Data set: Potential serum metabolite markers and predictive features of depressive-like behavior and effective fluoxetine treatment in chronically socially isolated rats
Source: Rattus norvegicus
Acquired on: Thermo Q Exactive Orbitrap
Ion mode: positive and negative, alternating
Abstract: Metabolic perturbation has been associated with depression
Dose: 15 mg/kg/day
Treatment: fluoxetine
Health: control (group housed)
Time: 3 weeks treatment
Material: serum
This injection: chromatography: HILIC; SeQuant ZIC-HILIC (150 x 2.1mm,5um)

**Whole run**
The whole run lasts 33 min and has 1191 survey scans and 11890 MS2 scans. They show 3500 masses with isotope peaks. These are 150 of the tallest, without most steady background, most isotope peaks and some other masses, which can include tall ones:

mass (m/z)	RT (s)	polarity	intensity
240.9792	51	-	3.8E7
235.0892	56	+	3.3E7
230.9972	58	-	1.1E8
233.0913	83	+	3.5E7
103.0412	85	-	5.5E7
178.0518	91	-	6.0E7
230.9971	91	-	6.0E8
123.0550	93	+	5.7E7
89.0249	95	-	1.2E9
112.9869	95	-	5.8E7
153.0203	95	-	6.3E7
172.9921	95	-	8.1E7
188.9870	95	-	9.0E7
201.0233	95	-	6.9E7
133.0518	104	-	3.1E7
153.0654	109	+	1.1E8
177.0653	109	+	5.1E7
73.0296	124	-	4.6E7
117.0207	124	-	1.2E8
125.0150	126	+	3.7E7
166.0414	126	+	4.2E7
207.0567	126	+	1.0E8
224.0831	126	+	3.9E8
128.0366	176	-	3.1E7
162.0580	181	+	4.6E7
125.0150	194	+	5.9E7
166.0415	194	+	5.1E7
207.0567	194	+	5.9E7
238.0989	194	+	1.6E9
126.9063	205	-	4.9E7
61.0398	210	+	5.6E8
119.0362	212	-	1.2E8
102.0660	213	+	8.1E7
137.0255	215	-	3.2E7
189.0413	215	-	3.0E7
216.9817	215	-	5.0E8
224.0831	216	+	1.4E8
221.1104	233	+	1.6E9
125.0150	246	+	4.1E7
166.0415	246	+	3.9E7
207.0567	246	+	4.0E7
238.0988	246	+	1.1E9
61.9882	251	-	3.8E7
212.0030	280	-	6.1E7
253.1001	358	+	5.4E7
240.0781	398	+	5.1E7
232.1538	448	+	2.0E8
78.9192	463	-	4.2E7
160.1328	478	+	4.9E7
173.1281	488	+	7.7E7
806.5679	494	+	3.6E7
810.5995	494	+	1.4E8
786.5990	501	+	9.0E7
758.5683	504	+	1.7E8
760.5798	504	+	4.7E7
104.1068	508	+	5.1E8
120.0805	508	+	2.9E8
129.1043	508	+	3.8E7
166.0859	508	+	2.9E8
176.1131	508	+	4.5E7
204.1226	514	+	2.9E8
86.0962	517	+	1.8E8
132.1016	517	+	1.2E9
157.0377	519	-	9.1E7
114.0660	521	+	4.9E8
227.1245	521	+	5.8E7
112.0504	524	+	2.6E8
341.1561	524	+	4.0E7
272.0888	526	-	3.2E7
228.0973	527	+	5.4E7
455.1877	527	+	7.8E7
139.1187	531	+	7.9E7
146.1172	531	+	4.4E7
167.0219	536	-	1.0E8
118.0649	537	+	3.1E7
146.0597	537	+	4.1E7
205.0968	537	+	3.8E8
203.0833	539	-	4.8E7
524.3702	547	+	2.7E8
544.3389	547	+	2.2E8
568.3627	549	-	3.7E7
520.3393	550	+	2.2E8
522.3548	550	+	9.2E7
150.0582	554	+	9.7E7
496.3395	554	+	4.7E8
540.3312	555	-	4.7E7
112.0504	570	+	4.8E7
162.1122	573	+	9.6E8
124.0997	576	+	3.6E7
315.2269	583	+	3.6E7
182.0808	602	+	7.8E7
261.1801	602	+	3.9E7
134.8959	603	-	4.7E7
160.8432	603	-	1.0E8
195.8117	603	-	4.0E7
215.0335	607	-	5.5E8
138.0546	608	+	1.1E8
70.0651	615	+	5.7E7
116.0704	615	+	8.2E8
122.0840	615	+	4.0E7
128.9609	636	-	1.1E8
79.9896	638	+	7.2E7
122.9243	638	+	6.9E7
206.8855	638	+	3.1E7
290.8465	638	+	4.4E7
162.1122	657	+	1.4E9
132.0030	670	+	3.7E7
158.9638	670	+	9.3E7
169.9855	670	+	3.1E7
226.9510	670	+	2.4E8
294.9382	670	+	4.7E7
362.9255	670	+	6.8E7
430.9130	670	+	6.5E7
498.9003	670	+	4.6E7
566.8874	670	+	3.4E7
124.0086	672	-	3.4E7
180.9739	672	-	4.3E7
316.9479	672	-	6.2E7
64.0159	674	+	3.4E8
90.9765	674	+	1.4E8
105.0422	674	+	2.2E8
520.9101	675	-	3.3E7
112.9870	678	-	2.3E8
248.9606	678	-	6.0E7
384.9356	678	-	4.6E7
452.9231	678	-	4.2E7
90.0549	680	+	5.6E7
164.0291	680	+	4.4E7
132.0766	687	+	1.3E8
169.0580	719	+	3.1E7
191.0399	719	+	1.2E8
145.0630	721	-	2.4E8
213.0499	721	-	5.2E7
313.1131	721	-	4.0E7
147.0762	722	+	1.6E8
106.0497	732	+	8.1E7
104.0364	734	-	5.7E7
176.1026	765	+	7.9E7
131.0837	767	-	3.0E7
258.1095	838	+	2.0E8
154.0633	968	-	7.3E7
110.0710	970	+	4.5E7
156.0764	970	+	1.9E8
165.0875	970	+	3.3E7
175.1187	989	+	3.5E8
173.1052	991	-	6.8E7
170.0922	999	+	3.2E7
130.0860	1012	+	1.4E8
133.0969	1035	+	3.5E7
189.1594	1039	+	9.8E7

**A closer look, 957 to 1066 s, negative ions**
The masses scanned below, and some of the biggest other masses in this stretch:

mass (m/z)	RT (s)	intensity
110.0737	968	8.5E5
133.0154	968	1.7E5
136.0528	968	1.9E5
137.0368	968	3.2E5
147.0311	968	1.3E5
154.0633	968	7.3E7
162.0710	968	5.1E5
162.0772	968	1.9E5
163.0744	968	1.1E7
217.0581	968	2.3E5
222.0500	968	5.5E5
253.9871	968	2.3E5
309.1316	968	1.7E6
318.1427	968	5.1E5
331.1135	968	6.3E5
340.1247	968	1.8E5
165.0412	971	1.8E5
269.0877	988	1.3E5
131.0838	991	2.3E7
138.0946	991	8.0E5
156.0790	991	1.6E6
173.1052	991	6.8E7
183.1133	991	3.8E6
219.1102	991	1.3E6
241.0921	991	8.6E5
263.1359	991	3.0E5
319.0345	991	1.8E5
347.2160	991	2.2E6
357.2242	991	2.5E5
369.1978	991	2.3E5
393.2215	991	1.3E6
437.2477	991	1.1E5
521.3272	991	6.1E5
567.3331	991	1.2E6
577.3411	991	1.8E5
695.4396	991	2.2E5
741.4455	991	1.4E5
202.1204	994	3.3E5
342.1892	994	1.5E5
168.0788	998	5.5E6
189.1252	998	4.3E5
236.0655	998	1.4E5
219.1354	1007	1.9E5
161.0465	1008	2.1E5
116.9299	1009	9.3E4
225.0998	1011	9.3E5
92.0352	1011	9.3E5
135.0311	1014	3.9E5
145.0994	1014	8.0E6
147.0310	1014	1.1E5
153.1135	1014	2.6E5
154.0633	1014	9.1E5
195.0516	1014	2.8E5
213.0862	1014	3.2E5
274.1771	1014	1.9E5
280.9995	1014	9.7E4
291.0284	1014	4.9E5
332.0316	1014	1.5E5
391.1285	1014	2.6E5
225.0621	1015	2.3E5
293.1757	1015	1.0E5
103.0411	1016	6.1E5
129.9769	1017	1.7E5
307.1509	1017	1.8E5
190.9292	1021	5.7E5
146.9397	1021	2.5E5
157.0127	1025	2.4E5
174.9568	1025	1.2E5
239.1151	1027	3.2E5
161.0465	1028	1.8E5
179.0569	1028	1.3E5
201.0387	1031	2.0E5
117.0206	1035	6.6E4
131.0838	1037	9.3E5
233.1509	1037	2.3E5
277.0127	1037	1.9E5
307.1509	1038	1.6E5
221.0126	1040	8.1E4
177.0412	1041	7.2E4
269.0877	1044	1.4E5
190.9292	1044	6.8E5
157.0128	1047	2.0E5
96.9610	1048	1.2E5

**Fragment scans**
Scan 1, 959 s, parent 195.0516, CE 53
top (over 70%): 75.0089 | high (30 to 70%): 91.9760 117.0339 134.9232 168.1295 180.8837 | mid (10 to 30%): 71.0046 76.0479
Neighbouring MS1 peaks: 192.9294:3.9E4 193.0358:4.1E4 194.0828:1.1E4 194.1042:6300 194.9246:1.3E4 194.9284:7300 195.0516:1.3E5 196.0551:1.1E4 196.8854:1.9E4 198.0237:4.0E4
Best ion formula, uncertain: C7H7N4O3-. This scan alone may not settle the call. Some main peaks are unassigned, so the spectrum may be mixed.

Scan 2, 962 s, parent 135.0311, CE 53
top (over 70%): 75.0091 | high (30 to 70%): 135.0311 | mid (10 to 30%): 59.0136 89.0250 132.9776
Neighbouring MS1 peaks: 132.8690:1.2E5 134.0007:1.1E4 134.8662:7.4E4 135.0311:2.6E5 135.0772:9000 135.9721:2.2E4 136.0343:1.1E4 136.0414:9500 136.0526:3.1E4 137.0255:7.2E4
Best ion formula, uncertain: C5H3N4O-. This ion alone may not settle the call. Some main peaks are unassigned, so the spectrum may be mixed.

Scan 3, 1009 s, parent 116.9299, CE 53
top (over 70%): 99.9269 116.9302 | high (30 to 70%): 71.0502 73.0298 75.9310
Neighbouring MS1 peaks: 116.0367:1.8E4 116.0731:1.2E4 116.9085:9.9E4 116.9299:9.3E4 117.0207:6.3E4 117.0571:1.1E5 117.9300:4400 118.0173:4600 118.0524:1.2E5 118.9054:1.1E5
Likely inorganic or metal-containing ion. This scan alone may not settle the call. Confidence 0.78. The spectrum may be mixed.

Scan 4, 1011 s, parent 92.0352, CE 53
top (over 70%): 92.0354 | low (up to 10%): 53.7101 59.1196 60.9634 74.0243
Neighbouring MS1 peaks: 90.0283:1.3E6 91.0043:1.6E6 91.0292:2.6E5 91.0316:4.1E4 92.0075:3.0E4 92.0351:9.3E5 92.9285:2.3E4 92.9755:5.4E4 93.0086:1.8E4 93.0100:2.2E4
Best ion formula, uncertain: C2H6NO3-. This scan alone may not settle the call.

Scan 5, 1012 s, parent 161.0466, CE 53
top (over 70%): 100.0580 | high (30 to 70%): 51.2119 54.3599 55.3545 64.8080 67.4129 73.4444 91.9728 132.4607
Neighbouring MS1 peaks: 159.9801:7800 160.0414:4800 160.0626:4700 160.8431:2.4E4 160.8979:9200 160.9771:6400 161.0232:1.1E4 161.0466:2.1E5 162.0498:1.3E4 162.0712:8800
Best ion formula, uncertain: C7H5N4O-. This ion alone may not settle the call. Some main peaks are unassigned, so the spectrum may be mixed.

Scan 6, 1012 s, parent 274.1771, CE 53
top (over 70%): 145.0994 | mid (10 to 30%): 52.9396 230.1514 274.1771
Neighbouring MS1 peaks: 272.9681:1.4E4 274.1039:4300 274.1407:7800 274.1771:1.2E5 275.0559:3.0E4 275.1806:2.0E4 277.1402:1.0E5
Best ion formula, uncertain: C12H24N3O4-. Confidence 0.55.
Peak formulas, by exact mass:
  145.0994: C6H13N2O2-
  230.1514: C10H20N3O3-
  274.1771: C12H24N3O4- (precursor)

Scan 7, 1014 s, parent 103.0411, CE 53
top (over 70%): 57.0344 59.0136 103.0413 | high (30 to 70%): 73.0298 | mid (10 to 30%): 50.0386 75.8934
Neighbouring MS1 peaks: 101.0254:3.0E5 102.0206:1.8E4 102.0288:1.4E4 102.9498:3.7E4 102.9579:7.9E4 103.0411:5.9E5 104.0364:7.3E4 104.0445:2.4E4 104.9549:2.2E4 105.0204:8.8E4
Neutral losses: CH2O to 73.0298. Formula: undetermined. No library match.

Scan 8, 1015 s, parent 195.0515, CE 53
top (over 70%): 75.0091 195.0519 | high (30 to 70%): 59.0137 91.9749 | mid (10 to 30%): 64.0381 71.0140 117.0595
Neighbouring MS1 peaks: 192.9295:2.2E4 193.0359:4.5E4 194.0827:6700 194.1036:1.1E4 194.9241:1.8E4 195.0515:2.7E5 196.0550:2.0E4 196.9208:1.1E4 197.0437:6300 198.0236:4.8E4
Composition C6H11O7-; not identified further. Confidence 0.92.
Peak formulas, by exact mass:
  59.0137: C2H3O2-
  71.0140: C3H3O2-
  75.0091: C2H3O3-
  195.0519: C6H11O7- (precursor)

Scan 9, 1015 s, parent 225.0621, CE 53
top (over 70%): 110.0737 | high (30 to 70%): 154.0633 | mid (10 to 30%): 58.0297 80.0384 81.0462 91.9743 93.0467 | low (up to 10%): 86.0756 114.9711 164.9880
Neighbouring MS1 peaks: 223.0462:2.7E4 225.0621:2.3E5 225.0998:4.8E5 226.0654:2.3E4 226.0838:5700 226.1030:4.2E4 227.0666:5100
Best ion formula, uncertain: C8H9N4O4-. This ion alone may not settle the call. Confidence 0.80. The spectrum may be mixed.
Peak formulas, by exact mass:
  58.0297: C2H4NO-
  80.0384: C4H4N2-•
  81.0462: C4H5N2-
  93.0467: C5H5N2-
  110.0737: C5H8N3-
  154.0633: C6H8N3O2-

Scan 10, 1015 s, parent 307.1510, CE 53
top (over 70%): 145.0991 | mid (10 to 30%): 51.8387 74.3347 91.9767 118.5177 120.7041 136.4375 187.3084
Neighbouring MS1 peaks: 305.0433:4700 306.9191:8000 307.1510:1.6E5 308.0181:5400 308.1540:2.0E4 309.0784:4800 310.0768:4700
Best ion formula, uncertain: C12H23N2O7-. This scan alone may not settle the call. Some main peaks are unassigned, so the spectrum may be mixed.

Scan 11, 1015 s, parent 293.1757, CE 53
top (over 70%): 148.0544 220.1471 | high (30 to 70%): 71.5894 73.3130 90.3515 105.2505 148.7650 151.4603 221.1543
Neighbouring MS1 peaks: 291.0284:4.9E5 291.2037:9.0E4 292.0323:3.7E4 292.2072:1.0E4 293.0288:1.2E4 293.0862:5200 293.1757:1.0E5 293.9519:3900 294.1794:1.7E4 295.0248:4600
Composition C17H25O4-; not identified further. This scan alone may not settle the call. Some main peaks are unassigned, so the spectrum may be mixed.

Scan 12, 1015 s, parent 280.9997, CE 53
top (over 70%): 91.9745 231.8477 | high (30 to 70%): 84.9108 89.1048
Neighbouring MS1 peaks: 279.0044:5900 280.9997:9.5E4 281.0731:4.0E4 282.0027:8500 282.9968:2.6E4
Likely inorganic or metal-containing ion. Confidence 0.65.

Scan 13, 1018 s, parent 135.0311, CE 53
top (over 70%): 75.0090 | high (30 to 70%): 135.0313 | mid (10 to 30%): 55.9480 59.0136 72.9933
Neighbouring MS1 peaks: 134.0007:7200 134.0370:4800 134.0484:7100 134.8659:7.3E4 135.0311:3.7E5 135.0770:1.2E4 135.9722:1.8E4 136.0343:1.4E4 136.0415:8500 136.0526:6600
Best ion formula, uncertain: C5H3N4O-. This scan alone may not settle the call. Some main peaks are unassigned, so the spectrum may be mixed.

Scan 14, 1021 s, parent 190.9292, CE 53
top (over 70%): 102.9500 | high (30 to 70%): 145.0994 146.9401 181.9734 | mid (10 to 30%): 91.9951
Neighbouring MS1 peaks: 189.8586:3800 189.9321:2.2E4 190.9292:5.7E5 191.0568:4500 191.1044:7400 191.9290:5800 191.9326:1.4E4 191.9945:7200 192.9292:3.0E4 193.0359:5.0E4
Likely inorganic or metal-containing ion. Confidence 0.80.

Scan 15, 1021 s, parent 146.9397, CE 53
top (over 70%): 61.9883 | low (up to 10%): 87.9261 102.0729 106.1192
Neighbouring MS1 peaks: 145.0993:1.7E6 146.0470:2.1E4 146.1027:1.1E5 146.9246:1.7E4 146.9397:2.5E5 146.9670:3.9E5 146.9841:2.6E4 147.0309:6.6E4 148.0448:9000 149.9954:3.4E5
Likely inorganic or metal-containing ion. This scan alone may not settle the call. Confidence 0.78. The spectrum may be mixed.

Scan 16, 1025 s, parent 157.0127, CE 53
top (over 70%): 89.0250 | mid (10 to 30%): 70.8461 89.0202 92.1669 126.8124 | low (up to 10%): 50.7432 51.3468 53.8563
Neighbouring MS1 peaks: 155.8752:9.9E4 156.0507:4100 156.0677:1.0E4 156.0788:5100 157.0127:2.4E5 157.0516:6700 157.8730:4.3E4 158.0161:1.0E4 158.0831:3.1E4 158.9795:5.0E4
Best ion formula, uncertain: C5H2N4NaO-. This ion alone may not settle the call. Some main peaks are unassigned, so the spectrum may be mixed.

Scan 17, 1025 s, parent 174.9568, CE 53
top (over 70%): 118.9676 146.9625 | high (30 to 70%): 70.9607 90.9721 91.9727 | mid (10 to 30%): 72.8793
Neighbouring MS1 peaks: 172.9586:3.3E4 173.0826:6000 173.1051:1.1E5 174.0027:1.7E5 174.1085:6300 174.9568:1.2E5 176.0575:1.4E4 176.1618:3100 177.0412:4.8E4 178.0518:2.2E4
Likely inorganic or metal-containing ion. This scan alone may not settle the call. Confidence 0.78.

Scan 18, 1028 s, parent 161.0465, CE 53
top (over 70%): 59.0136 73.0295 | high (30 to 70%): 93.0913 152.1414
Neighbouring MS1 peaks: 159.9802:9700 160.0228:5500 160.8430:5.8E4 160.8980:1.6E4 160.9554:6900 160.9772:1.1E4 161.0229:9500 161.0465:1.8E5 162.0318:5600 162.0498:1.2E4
Best ion formula, uncertain: C7H5N4O-. This ion alone may not settle the call.

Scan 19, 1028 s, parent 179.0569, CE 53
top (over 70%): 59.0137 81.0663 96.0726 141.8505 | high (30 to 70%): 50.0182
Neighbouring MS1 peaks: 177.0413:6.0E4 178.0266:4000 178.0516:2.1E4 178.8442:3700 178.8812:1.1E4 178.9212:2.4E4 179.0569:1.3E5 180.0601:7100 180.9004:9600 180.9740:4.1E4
Best ion formula, uncertain: C7H7N4O2-. This scan alone may not settle the call. Some main peaks are unassigned, so the spectrum may be mixed.

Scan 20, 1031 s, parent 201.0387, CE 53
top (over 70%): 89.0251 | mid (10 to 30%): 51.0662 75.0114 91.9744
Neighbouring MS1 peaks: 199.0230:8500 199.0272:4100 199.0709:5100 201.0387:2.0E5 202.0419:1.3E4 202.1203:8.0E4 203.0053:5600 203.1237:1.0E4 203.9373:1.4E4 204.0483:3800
Best ion formula, uncertain: C7H6N4NaO2-. This ion alone may not settle the call. Confidence 0.85.

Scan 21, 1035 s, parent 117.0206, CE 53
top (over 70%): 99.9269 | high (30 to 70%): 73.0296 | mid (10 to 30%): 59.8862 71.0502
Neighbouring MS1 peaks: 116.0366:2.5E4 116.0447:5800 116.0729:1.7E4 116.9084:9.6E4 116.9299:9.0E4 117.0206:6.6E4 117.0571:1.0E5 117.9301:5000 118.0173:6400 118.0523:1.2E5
Best ion formula, uncertain: C5HN4-. This ion alone may not settle the call. The spectrum may be mixed.

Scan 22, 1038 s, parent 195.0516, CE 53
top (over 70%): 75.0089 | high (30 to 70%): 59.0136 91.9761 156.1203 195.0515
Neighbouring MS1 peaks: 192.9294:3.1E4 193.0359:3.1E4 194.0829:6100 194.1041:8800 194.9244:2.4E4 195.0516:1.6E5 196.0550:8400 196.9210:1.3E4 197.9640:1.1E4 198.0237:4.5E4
Best ion formula, uncertain: C7H7N4O3-. This scan alone may not settle the call. Confidence 0.90.
Peak formulas, by exact mass:
  59.0136: C2H3O2-
  75.0089: C2H3O3-
  195.0515: C7H7N4O3- (precursor)

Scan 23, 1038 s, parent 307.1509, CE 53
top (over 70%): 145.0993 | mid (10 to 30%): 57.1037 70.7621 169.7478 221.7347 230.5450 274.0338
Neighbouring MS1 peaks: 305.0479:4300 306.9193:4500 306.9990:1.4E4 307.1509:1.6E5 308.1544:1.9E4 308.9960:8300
Best ion formula, uncertain: C12H23N2O7-. This scan alone may not settle the call. Some main peaks are unassigned, so the spectrum may be mixed.

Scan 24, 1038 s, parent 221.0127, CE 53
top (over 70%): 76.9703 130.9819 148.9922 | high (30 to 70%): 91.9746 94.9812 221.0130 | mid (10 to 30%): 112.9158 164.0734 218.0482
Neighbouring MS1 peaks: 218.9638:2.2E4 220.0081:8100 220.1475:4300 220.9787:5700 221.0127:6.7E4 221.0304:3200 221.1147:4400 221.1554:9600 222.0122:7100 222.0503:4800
Likely inorganic or metal-containing ion. Confidence 0.80.

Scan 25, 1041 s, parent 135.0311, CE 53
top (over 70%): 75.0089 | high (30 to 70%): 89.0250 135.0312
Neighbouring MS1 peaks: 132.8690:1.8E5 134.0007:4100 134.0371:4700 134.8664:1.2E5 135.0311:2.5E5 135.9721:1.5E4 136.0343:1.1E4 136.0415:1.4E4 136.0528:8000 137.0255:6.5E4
Best ion formula, uncertain: C5H3N4O-. This scan alone may not settle the call.

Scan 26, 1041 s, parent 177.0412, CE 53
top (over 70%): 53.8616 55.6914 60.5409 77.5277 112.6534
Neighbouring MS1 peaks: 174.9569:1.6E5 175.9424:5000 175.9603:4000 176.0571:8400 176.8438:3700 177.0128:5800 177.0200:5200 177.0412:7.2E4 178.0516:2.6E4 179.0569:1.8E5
Best ion formula, uncertain: C7H5N4O2-. This ion alone may not settle the call. Some main peaks are unassigned, so the spectrum may be mixed.

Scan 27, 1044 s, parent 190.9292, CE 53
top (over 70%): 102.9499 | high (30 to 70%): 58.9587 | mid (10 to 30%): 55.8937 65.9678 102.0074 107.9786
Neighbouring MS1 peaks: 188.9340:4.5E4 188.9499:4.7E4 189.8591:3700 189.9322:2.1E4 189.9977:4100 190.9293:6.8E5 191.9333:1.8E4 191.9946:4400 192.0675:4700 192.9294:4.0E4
Likely inorganic or metal-containing ion. Confidence 0.65.

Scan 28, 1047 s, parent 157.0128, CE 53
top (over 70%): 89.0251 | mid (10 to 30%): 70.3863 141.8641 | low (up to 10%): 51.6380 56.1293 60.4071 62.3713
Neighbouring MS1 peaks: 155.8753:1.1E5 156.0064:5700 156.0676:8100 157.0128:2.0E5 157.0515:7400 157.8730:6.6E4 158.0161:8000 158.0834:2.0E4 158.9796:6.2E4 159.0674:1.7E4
Best ion formula, uncertain: C5H2N4NaO-. This ion alone may not settle the call. Some main peaks are unassigned, so the spectrum may be mixed.

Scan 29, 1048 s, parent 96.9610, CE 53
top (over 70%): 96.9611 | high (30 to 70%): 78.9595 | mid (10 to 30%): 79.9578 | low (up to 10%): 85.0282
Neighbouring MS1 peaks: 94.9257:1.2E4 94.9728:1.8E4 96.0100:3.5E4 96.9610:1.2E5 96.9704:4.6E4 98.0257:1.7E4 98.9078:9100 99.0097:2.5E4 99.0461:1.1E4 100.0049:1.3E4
Likely inorganic or metal-containing ion. This scan alone may not settle the call. Confidence 0.78.

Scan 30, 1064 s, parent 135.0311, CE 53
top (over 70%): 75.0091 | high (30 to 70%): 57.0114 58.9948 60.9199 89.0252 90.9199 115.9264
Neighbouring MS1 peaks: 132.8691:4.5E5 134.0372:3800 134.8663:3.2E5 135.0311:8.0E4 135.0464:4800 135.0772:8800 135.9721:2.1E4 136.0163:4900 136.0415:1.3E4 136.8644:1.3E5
Best ion formula, uncertain: C5H3N4O-. The spectrum may be mixed.

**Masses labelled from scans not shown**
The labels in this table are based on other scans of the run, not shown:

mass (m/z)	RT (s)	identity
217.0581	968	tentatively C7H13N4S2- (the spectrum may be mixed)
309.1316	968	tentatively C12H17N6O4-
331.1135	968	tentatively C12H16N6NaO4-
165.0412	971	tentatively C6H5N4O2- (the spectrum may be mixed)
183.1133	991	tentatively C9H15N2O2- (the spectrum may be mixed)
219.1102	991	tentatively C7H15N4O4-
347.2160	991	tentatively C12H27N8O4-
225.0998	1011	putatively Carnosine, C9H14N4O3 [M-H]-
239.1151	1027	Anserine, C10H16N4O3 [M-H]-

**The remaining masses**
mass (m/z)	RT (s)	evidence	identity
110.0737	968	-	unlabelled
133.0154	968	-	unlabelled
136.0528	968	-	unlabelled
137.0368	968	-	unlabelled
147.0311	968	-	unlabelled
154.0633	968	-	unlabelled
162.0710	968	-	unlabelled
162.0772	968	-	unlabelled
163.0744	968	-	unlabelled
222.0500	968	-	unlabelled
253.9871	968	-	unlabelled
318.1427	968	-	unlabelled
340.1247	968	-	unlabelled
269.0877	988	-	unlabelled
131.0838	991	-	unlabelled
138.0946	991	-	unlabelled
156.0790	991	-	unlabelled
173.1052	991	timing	probably [M-H]- of the molecule that gives 219.1102 (tentatively C6H14N4O2)
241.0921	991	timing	probably [M-H+HCOONa]- of the molecule that gives 219.1102 (tentatively C6H14N4O2)
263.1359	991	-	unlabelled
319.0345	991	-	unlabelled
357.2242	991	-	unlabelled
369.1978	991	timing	probably [M+Na-2H]- of the molecule that gives 347.2160 (tentatively C12H28N8O4)
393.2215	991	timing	probably [M+HCOO]- of the molecule that gives 347.2160 (tentatively C12H28N8O4)
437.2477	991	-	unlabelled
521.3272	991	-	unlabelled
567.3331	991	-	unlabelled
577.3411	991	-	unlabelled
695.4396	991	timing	probably [2M-H]- of the molecule that gives 347.2160 (tentatively C12H28N8O4)
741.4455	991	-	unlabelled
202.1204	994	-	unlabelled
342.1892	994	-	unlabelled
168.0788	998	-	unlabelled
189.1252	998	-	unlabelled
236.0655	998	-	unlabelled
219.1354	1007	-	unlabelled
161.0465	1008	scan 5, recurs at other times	tentatively C7H5N4O- (the spectrum may be mixed) (perhaps background, or a peak's tail)
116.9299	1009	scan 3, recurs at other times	probably an inorganic or metal-containing ion (perhaps background, or a peak's tail)
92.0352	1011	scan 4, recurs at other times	tentatively C2H6NO3- (perhaps background, or a peak's tail)
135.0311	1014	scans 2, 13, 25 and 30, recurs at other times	tentatively C5H3N4O- (the spectrum may be mixed) (perhaps background, or a peak's tail)
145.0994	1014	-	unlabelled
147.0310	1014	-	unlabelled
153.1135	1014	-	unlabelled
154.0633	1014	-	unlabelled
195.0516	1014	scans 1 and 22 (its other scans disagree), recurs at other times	tentatively C7H7N4O3- (the spectrum may be mixed) (perhaps background, or a peak's tail)
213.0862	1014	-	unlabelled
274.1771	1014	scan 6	tentatively C12H24N3O4-
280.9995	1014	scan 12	probably an inorganic or metal-containing ion
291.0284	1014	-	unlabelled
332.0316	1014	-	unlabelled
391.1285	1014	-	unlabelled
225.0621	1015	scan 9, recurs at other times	tentatively C8H9N4O4- (the spectrum may be mixed) (perhaps background, or a peak's tail)
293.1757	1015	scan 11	probably C17H25O4- (the spectrum may be mixed)
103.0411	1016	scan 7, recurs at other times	unlabelled (perhaps background, or a peak's tail)
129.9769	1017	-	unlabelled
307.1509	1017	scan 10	tentatively C12H23N2O7- (the spectrum may be mixed)
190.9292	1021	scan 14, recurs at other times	probably an inorganic or metal-containing ion (perhaps background, or a peak's tail)
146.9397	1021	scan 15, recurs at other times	probably an inorganic or metal-containing ion (perhaps background, or a peak's tail)
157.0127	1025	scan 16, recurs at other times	tentatively C5H2N4NaO- (the spectrum may be mixed) (perhaps background, or a peak's tail)
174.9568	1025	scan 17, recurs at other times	probably an inorganic or metal-containing ion (perhaps background, or a peak's tail)
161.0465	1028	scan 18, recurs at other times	tentatively C7H5N4O- (perhaps background, or a peak's tail)
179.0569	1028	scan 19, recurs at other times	tentatively C7H7N4O2- (the spectrum may be mixed) (perhaps background, or a peak's tail)
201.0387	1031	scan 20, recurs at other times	tentatively C7H6N4NaO2- (perhaps background, or a peak's tail)
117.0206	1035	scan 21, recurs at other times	tentatively C5HN4- (the spectrum may be mixed) (perhaps background, or a peak's tail)
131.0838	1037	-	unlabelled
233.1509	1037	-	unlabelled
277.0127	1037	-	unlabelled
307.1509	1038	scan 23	tentatively C12H23N2O7- (the spectrum may be mixed)
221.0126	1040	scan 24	probably an inorganic or metal-containing ion
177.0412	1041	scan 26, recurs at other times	tentatively C7H5N4O2- (the spectrum may be mixed) (perhaps background, or a peak's tail)
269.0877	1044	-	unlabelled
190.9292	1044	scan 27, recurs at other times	probably an inorganic or metal-containing ion (perhaps background, or a peak's tail)
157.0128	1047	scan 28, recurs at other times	tentatively C5H2N4NaO- (the spectrum may be mixed) (perhaps background, or a peak's tail)
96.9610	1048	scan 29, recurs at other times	probably an inorganic or metal-containing ion (perhaps background, or a peak's tail)

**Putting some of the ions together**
- At 991 s, 4 masses probably come from one molecule, C12H28N8O4: 347.2160 [M-H]-, 393.2215 [M+HCOO]-, 369.1978 [M+Na-2H]- and 695.4396 [2M-H]-.
- At 991 s, 3 masses probably come from one molecule, C6H14N4O2: 219.1102 [M+HCOO]-, 173.1052 [M-H]- and 241.0921 [M-H+HCOONa]-.